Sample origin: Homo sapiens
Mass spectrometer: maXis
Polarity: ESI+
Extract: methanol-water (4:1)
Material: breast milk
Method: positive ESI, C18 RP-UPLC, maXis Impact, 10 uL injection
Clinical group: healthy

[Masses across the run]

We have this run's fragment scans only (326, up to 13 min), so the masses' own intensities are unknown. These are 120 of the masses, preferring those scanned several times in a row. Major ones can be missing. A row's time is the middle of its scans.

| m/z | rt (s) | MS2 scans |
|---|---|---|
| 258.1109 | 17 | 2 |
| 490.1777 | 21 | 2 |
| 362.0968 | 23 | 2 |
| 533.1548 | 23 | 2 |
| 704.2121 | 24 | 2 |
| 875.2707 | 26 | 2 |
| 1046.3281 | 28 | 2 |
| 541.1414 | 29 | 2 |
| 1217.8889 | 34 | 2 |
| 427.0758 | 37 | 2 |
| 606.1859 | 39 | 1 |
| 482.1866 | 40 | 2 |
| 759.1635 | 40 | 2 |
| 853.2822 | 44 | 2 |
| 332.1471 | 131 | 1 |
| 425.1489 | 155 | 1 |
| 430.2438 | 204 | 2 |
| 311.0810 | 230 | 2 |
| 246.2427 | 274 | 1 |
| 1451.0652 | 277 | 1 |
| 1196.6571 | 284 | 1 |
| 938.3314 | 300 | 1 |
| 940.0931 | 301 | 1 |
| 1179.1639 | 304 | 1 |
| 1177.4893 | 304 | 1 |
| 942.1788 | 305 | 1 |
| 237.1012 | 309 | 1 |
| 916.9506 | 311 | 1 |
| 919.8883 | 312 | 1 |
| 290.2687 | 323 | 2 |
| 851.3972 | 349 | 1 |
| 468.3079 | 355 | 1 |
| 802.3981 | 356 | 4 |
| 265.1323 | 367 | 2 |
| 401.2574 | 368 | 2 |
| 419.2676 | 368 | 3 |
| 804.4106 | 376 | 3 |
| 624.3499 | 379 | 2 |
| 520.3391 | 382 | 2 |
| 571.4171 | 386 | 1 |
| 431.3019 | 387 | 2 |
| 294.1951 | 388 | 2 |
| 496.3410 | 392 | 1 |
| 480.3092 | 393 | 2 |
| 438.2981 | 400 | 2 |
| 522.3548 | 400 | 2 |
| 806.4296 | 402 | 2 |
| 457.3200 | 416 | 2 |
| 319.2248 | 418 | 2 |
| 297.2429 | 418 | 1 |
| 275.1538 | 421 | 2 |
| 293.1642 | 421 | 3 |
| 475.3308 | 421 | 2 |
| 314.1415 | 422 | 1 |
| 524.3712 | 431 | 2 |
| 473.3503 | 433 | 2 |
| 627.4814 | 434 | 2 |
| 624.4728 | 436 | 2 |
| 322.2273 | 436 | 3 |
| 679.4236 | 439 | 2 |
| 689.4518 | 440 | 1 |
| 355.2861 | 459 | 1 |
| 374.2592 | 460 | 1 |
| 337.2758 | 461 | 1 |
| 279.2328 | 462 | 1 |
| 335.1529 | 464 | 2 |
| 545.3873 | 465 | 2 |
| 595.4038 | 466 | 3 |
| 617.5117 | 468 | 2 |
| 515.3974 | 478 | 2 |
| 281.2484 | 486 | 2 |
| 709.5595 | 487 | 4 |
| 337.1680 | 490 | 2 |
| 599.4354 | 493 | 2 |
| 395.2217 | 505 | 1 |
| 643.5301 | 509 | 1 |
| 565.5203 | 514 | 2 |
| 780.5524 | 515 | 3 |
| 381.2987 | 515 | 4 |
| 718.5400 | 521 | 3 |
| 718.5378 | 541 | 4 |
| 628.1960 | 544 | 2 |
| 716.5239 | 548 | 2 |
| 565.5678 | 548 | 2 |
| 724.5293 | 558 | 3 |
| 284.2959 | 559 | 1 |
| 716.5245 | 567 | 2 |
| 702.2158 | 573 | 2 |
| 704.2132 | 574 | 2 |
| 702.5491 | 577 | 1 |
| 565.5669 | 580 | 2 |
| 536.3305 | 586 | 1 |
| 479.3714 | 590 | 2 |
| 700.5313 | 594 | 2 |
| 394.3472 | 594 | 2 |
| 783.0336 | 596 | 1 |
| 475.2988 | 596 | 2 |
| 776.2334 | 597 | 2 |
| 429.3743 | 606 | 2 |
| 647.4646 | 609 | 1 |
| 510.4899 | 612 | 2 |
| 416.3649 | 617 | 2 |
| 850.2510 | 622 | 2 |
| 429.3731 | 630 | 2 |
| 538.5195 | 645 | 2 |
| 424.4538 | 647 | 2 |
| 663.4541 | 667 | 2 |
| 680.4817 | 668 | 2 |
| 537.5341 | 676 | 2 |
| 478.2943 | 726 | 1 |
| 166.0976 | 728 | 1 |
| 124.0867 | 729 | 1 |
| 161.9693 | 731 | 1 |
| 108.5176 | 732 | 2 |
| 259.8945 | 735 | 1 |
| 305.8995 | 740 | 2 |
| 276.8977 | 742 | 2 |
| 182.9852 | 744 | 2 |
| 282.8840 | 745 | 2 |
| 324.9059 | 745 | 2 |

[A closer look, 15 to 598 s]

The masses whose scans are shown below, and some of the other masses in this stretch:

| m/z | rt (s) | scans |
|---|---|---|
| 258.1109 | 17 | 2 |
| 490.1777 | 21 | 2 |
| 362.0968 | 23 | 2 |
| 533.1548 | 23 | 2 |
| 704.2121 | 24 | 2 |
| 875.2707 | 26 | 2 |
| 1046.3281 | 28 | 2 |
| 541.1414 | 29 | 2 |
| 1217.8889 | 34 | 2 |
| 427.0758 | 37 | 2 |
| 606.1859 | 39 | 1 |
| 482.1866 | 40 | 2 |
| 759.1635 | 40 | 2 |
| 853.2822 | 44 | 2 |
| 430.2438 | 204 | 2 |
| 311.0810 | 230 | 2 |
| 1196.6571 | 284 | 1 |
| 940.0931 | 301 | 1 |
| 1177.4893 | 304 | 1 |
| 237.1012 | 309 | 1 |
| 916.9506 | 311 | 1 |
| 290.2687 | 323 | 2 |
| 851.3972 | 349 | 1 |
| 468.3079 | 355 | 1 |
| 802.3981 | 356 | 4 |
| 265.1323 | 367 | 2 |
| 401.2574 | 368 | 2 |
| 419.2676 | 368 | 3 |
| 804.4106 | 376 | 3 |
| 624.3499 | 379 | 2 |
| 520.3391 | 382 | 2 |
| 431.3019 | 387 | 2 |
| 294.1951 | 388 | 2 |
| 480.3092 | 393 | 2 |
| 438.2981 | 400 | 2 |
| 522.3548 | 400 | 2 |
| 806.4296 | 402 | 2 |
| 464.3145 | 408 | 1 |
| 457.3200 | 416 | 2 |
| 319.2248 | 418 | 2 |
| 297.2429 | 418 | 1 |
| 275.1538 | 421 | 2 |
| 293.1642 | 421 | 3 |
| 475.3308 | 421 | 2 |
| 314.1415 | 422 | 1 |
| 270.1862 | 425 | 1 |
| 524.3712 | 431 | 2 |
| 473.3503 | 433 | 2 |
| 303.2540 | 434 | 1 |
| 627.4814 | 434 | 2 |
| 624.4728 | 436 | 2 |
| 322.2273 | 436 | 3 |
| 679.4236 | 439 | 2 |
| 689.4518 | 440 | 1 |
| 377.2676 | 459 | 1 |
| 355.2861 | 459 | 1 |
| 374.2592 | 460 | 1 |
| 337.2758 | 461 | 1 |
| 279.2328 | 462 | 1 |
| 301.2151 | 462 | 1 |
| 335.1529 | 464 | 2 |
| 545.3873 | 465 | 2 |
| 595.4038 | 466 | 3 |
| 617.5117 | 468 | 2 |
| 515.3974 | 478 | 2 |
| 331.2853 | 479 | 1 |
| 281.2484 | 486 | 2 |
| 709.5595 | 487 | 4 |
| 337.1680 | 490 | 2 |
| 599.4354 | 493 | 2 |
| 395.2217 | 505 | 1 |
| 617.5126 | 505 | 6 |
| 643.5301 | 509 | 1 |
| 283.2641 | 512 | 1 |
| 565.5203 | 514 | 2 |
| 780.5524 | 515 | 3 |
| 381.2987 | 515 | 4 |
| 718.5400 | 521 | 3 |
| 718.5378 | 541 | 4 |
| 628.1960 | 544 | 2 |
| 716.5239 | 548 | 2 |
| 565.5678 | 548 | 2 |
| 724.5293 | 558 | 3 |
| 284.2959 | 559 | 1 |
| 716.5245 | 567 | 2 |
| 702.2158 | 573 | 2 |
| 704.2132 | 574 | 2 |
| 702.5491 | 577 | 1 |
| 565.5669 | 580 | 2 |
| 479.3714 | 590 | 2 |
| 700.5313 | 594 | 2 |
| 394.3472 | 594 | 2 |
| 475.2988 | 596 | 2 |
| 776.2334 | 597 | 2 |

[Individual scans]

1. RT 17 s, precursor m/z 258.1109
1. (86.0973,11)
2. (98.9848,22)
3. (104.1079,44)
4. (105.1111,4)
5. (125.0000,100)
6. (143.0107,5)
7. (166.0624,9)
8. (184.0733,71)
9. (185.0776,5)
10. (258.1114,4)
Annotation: Neutral formula C8H20NO6P ([M+H]+); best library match Glycero-3-phosphocholine, SMILES C[N+](C)(C)CCOP(=O)([O-])OCC(O)CO. Compound class: Lipids and lipid-like molecules > Glycerophospholipids.

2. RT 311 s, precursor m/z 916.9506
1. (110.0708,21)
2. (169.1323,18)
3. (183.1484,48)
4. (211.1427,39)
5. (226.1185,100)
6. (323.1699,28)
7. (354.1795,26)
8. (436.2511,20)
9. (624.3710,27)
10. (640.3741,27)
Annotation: Unassigned.

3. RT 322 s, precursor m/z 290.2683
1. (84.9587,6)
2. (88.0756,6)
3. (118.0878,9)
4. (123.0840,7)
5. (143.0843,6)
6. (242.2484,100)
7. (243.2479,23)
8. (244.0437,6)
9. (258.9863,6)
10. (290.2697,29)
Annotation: Ion formula probably C16H36NO3+. A better scan would help confirm this.

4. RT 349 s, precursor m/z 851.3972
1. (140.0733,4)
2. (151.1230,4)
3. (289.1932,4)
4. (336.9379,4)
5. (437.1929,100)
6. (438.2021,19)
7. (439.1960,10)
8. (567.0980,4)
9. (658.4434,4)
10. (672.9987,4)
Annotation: Ion formula probably C48H60NaO12+. A better scan would help confirm this.

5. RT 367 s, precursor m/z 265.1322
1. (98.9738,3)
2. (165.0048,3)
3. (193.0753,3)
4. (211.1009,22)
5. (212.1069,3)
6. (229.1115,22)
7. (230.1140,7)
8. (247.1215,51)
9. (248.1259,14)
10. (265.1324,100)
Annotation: Ion formula probably C17H17N2O+. A better scan would help confirm this.

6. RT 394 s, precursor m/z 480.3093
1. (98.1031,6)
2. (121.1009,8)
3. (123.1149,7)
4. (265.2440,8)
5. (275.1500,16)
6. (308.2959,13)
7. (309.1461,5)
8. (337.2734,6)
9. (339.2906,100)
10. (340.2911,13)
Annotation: [M+H]+ of LPE 18:1, C23H46NO7P (rule-based lipid annotation).

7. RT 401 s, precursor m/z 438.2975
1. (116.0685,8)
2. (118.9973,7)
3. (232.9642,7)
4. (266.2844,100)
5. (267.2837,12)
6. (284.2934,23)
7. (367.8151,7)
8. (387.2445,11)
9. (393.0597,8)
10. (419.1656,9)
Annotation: Likely the lipid LPE O-16:1 (C21H44NO6P, [M+H]+).

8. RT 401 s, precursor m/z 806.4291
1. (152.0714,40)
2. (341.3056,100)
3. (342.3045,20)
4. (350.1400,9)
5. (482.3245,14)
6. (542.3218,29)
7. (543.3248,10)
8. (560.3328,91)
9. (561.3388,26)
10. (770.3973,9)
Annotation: Mass differences fit C12H20O10 to 482.3245. Fragments with one fitting formula: 152.0714 C8H10NO2+.

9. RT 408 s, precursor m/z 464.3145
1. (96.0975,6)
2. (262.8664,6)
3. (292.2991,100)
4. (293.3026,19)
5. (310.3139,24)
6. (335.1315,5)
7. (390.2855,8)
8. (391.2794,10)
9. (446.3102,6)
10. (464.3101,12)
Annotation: Likely the lipid LPE O-18:2 (C23H46NO6P, [M+H]+).

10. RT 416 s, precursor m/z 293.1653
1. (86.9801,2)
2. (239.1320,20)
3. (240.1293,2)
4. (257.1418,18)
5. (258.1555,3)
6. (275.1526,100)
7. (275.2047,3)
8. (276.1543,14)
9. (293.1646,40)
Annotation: Tentative formulas, best first: C11H25N4O3S+, score 0.10.

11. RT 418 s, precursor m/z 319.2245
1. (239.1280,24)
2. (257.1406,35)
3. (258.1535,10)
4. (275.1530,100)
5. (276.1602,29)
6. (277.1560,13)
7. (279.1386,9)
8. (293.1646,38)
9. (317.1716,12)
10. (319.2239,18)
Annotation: Composition C18H32NaO3+; not identified further. This ion alone may not settle the call. Some main peaks are unassigned, so the spectrum may be mixed.

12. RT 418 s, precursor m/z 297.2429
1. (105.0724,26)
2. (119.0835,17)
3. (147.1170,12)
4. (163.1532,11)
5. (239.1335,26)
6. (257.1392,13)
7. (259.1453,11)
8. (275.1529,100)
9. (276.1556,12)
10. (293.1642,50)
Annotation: Ion formula probably C18H33O3+. Some main peaks are unassigned, so the spectrum may be mixed.

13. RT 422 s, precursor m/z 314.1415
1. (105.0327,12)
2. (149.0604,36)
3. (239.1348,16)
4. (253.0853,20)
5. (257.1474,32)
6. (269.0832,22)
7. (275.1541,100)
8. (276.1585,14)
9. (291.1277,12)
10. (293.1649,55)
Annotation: Mass differences fit C2H7N to 269.0832.

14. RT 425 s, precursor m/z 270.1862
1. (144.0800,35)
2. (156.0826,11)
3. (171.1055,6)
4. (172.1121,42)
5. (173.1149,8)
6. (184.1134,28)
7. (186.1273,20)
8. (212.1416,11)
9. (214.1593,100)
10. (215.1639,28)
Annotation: C18H24NO+; most likely C18H23NO as [M+H]+. No structure assigned. A better scan would help confirm this.

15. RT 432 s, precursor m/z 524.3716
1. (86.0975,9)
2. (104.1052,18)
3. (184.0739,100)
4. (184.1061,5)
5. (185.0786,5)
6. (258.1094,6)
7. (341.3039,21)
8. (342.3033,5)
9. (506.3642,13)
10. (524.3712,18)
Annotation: Tentative: LPC 18:0 (C26H54NO7P, [M+H]+). Class: lysophosphatidylcholine.

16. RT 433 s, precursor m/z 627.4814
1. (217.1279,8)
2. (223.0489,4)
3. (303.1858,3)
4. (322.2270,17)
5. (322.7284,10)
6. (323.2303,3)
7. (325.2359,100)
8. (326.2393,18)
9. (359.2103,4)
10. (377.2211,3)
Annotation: Composition C34H68NaO8+; not identified further. Likely class: Glycerolipids.

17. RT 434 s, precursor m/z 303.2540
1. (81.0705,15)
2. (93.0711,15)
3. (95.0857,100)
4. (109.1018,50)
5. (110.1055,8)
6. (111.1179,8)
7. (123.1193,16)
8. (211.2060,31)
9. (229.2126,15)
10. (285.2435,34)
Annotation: C17H35O4+; most likely C17H34O4 as [M+H]+. No structure assigned. Likely class: Glycerolipids.

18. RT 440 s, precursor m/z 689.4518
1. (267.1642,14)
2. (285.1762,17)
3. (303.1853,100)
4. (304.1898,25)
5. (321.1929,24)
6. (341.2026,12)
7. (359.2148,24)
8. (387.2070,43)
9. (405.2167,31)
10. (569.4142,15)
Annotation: Tentative formulas, best first: C42H61N2O6+, score 0.13.

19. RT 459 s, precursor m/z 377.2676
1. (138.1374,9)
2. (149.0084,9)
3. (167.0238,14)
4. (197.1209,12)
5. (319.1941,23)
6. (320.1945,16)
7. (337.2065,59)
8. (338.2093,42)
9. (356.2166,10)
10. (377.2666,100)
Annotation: Ion formula probably C21H38NaO4+. This ion alone may not settle the call. Some main peaks are unassigned, so the spectrum may be mixed.

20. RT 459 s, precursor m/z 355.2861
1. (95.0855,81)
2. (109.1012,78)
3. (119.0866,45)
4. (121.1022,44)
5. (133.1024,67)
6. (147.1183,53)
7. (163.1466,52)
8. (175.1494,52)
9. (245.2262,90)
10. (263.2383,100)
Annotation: C21H39O4+; most likely C21H38O4 as [M+H]+. No structure assigned.

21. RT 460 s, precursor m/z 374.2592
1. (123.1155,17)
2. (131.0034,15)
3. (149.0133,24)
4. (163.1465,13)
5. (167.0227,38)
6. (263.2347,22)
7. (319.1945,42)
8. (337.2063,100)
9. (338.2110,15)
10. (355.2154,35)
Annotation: Unknown.

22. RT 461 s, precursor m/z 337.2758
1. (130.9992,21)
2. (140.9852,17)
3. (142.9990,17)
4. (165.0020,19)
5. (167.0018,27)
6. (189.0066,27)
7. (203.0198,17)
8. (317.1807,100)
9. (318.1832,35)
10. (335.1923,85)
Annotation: Ion formula probably C21H37O3+. A better scan would help confirm this. Some main peaks are unassigned, so the spectrum may be mixed.

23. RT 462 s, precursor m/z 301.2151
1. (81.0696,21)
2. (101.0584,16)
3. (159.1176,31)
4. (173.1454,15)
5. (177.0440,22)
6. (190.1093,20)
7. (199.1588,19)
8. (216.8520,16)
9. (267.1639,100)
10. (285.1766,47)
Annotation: Ion formula probably C20H29O2+. A better scan would help confirm this. Some main peaks are unassigned, so the spectrum may be mixed.

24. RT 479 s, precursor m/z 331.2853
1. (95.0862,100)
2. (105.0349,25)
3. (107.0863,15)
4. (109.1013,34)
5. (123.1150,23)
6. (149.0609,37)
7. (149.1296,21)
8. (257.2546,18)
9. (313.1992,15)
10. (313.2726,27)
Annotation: A weak lead: MG 16:0, C19H38O4, [M+H]+.

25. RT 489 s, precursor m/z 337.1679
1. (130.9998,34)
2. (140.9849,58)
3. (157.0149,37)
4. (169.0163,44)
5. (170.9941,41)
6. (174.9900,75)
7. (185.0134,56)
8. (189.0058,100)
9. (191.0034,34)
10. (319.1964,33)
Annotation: Reads as metal adduct ion.

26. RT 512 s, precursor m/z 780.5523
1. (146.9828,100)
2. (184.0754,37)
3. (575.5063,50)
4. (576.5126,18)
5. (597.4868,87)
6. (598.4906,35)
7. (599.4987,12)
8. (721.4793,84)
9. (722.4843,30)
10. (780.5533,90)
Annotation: A weak lead: PC 34:2, C42H80NO8P, [M+Na]+.

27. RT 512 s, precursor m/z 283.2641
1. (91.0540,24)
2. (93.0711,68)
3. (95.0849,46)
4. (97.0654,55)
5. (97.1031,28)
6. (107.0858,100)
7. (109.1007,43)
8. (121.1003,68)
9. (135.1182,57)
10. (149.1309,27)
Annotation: C18H35O2+; most likely C18H34O2 as [M+H]+. No structure assigned.

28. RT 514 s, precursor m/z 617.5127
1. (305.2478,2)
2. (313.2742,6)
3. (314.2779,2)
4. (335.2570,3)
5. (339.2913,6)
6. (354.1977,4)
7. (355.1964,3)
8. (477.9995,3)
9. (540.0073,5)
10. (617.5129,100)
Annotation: Ion formula probably C37H70NaO5+.

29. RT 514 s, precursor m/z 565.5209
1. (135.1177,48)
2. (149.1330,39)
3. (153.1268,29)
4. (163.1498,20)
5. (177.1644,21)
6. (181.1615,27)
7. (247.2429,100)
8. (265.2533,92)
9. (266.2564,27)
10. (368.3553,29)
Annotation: Composition C36H69O4+; not identified further. Likely class: Fatty Acyls.

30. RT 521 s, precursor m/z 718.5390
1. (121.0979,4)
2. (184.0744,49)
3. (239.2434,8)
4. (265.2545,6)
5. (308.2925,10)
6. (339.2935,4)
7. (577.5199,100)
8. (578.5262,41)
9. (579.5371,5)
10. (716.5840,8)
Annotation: Composition C39H77NO8P+; not identified further. Likely class: Glycerophospholipids.

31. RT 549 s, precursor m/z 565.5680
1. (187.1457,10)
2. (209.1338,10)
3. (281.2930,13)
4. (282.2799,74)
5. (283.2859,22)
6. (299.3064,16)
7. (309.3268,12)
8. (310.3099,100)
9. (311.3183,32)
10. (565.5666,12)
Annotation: Ion formula probably C36H73N2O2+.
Chance of each structure for C36H72N2O2 [M+H]+: N-[2-(hexadecanoylamino)ethyl]octadecanamide, CCCCCCCCCCCCCCCCCC(=O)NCCNC(=O)CCCCCCCCCCCCCCC 0.21 | N-[4-(hexadecanoylamino)butyl]hexadecanamide, CCCCCCCCCCCCCCCC(=O)NCCCCNC(=O)CCCCCCCCCCCCCCC 0.10 | none of these 0.69

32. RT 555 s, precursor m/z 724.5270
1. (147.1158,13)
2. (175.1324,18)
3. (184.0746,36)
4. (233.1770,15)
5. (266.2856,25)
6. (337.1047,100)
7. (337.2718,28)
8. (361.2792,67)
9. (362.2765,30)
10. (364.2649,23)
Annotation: Ion formula probably C41H75NO7P+. Likely class: Glycerophospholipids.

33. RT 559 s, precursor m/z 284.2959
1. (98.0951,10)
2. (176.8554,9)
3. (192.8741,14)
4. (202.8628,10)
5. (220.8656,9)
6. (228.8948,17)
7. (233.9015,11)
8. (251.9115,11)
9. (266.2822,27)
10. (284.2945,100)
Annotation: Ion formula probably C18H38NO+.

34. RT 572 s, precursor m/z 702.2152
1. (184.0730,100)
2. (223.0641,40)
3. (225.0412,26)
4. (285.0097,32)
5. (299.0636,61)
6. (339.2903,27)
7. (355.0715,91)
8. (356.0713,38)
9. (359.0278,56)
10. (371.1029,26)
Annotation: Reads as siloxane background ion.

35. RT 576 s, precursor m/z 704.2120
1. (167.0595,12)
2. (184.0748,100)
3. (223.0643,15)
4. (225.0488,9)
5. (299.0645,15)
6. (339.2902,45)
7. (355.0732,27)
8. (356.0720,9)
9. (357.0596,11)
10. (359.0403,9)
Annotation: Reads as siloxane background ion.

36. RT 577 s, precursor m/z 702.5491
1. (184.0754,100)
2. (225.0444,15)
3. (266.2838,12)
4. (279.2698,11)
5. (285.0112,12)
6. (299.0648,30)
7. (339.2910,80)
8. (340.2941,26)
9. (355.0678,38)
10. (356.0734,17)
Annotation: Ion formula probably C39H77NO7P+. Likely class: Glycerophospholipids.

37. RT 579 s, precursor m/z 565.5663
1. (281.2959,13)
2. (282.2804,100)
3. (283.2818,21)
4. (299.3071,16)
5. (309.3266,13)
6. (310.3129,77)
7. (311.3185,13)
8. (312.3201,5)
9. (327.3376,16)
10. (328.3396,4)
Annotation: [M+H]+ of C36H72N2O2; probably N-[2-(hexadecanoylamino)ethyl]octadecanamide, CCCCCCCCCCCCCCCCCC(=O)NCCNC(=O)CCCCCCCCCCCCCCC or a near isomer. Likely class: Fatty Acyls.

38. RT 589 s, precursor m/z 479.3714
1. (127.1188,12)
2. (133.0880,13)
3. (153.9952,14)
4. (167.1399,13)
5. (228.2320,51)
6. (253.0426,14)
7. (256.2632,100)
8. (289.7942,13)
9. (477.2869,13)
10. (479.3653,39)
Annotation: Ion formula probably C27H52NaO5+. This ion alone may not settle the call. Some main peaks are unassigned, so the spectrum may be mixed.

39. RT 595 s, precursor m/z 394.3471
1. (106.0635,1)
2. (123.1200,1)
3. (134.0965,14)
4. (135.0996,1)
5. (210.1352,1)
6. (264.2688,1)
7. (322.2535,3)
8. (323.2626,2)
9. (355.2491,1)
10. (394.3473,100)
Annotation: Tentatively DODPA, CC(C)(C)CC(C)(C)c1ccc(Nc2ccc(C(C)(C)CC(C)(C)C)cc2)cc1 or a related isomer (C28H43N, [M+H]+). A better scan would help confirm this.
Chance of each structure for C28H43N [M+H]+: DODPA, CC(C)(C)CC(C)(C)c1ccc(Nc2ccc(C(C)(C)CC(C)(C)C)cc2)cc1 0.43 | CCC(C)CC(C)(C)c1ccc(Nc2ccc(C(C)(C)CC(C)(C)C)cc2)cc1 0.06 | none of these 0.51

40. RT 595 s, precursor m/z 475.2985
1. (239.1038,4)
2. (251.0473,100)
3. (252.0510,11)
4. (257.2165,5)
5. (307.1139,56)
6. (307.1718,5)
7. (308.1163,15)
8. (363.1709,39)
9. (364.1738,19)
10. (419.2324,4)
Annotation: Tentatively bis(2,4-ditert-butylphenyl) hydrogen phosphate, CC(C)(C)c1ccc(OP(=O)(O)Oc2ccc(C(C)(C)C)cc2C(C)(C)C)c(C(C)(C)C)c1 (C28H43O4P, [M+H]+). A better scan would help confirm this.
Chance of each structure for C28H43O4P [M+H]+: bis(2,4-ditert-butylphenyl) hydrogen phosphate, CC(C)(C)c1ccc(OP(=O)(O)Oc2ccc(C(C)(C)C)cc2C(C)(C)C)c(C(C)(C)C)c1 0.54 | none of these 0.46

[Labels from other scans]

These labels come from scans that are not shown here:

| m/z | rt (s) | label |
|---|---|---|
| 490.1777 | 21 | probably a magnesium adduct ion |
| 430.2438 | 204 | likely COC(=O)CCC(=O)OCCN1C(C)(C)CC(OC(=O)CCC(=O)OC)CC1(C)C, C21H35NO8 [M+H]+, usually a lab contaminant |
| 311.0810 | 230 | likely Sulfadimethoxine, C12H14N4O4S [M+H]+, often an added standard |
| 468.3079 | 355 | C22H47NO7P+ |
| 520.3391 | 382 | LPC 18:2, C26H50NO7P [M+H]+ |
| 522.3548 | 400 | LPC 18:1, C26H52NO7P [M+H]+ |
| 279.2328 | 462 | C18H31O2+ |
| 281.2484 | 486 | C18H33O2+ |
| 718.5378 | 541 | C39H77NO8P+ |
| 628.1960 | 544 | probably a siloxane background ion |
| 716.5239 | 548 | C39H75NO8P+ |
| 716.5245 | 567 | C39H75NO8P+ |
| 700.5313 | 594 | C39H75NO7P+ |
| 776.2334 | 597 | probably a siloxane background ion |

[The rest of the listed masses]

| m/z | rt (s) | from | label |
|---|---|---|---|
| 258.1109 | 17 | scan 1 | putatively Glycero-3-phosphocholine, C8H20NO6P [M+H]+ |
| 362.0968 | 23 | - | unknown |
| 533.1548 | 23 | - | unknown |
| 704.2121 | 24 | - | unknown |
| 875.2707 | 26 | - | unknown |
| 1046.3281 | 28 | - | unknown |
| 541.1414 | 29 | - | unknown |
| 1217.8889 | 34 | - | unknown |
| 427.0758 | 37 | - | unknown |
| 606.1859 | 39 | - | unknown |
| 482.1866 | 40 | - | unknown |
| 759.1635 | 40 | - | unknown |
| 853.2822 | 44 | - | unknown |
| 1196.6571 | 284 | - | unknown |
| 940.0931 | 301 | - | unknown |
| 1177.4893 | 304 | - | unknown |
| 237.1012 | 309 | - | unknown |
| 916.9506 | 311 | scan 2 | unknown |
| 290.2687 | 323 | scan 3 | tentatively C16H36NO3+ |
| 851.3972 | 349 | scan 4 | tentatively C48H60NaO12+ |
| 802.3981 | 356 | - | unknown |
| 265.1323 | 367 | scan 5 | tentatively C17H17N2O+ |
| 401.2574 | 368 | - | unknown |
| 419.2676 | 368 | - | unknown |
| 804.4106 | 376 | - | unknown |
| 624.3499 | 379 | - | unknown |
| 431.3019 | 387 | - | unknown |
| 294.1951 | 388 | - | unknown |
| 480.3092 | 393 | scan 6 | LPE 18:1, C23H46NO7P [M+H]+ |
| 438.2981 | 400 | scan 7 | likely LPE O-16:1, C21H44NO6P [M+H]+ |
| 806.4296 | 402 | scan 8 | unknown |
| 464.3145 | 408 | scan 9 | likely LPE O-18:2, C23H46NO6P [M+H]+ |
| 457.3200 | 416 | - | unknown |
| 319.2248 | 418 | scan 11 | probably C18H32NaO3+ (the spectrum may be mixed) |
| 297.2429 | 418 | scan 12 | tentatively C18H33O3+ (the spectrum may be mixed) |
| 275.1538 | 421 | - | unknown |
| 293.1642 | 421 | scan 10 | unknown |
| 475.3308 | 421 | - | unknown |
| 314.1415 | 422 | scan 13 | unknown |
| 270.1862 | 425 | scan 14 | probably C18H23NO [M+H]+ |
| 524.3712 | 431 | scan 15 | tentatively LPC 18:0 or an isomer, C26H54NO7P [M+H]+ |
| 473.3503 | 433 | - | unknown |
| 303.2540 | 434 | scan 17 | probably C17H34O4 [M+H]+ |
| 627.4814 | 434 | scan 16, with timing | probably [2M+Na]+ of the molecule that gives 303.2540 (C17H34O4) |
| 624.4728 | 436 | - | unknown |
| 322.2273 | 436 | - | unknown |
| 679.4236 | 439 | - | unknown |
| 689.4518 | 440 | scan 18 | unknown |
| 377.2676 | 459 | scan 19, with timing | probably [M+Na]+ of the molecule that gives 355.2861 (C21H38O4) |
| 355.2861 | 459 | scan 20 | probably C21H38O4 [M+H]+ |
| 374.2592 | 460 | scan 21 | unknown |
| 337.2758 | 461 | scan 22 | tentatively C21H37O3+ (the spectrum may be mixed) |
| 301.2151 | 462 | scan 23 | tentatively C20H29O2+ (the spectrum may be mixed) |
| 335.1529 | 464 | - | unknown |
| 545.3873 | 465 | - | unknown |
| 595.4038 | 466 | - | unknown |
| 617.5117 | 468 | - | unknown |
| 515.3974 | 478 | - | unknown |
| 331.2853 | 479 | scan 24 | tentatively MG 16:0, C19H38O4 [M+H]+ |
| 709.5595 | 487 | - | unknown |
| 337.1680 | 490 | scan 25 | probably a metal adduct ion |
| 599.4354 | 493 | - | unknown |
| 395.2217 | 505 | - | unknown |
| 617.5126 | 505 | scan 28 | tentatively C37H70NaO5+ |
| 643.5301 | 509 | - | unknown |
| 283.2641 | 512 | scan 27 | probably C18H34O2 [M+H]+ |
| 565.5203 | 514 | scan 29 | C36H69O4+ |
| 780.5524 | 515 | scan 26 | tentatively PC 34:2, C42H80NO8P [M+Na]+ |
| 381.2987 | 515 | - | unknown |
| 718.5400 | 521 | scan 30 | C39H77NO8P+ |
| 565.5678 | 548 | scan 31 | tentatively C36H73N2O2+ |
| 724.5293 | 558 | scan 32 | tentatively C41H75NO7P+ |
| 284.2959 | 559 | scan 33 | tentatively C18H38NO+ |
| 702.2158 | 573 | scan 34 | probably a siloxane background ion |
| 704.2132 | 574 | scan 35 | probably a siloxane background ion |
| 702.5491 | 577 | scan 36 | tentatively C39H77NO7P+ |
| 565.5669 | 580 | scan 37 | likely N-[2-(hexadecanoylamino)ethyl]octadecanamide or an isomer, C36H72N2O2 [M+H]+, usually a lab contaminant |
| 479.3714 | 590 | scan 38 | tentatively C27H52NaO5+ (the spectrum may be mixed) |
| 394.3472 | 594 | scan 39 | tentatively DODPA or an isomer, C28H43N [M+H]+, usually a lab contaminant |
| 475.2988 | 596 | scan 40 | tentatively bis(2,4-ditert-butylphenyl) hydrogen phosphate, C28H43O4P [M+H]+, usually a lab contaminant |

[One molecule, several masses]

- At 434 s, 2 masses probably come from one molecule, C17H34O4: 303.2540 [M+H]+ and 627.4814 [2M+Na]+.
- At 459 s, 2 masses probably come from one molecule, C21H38O4: 355.2861 [M+H]+ and 377.2676 [M+Na]+.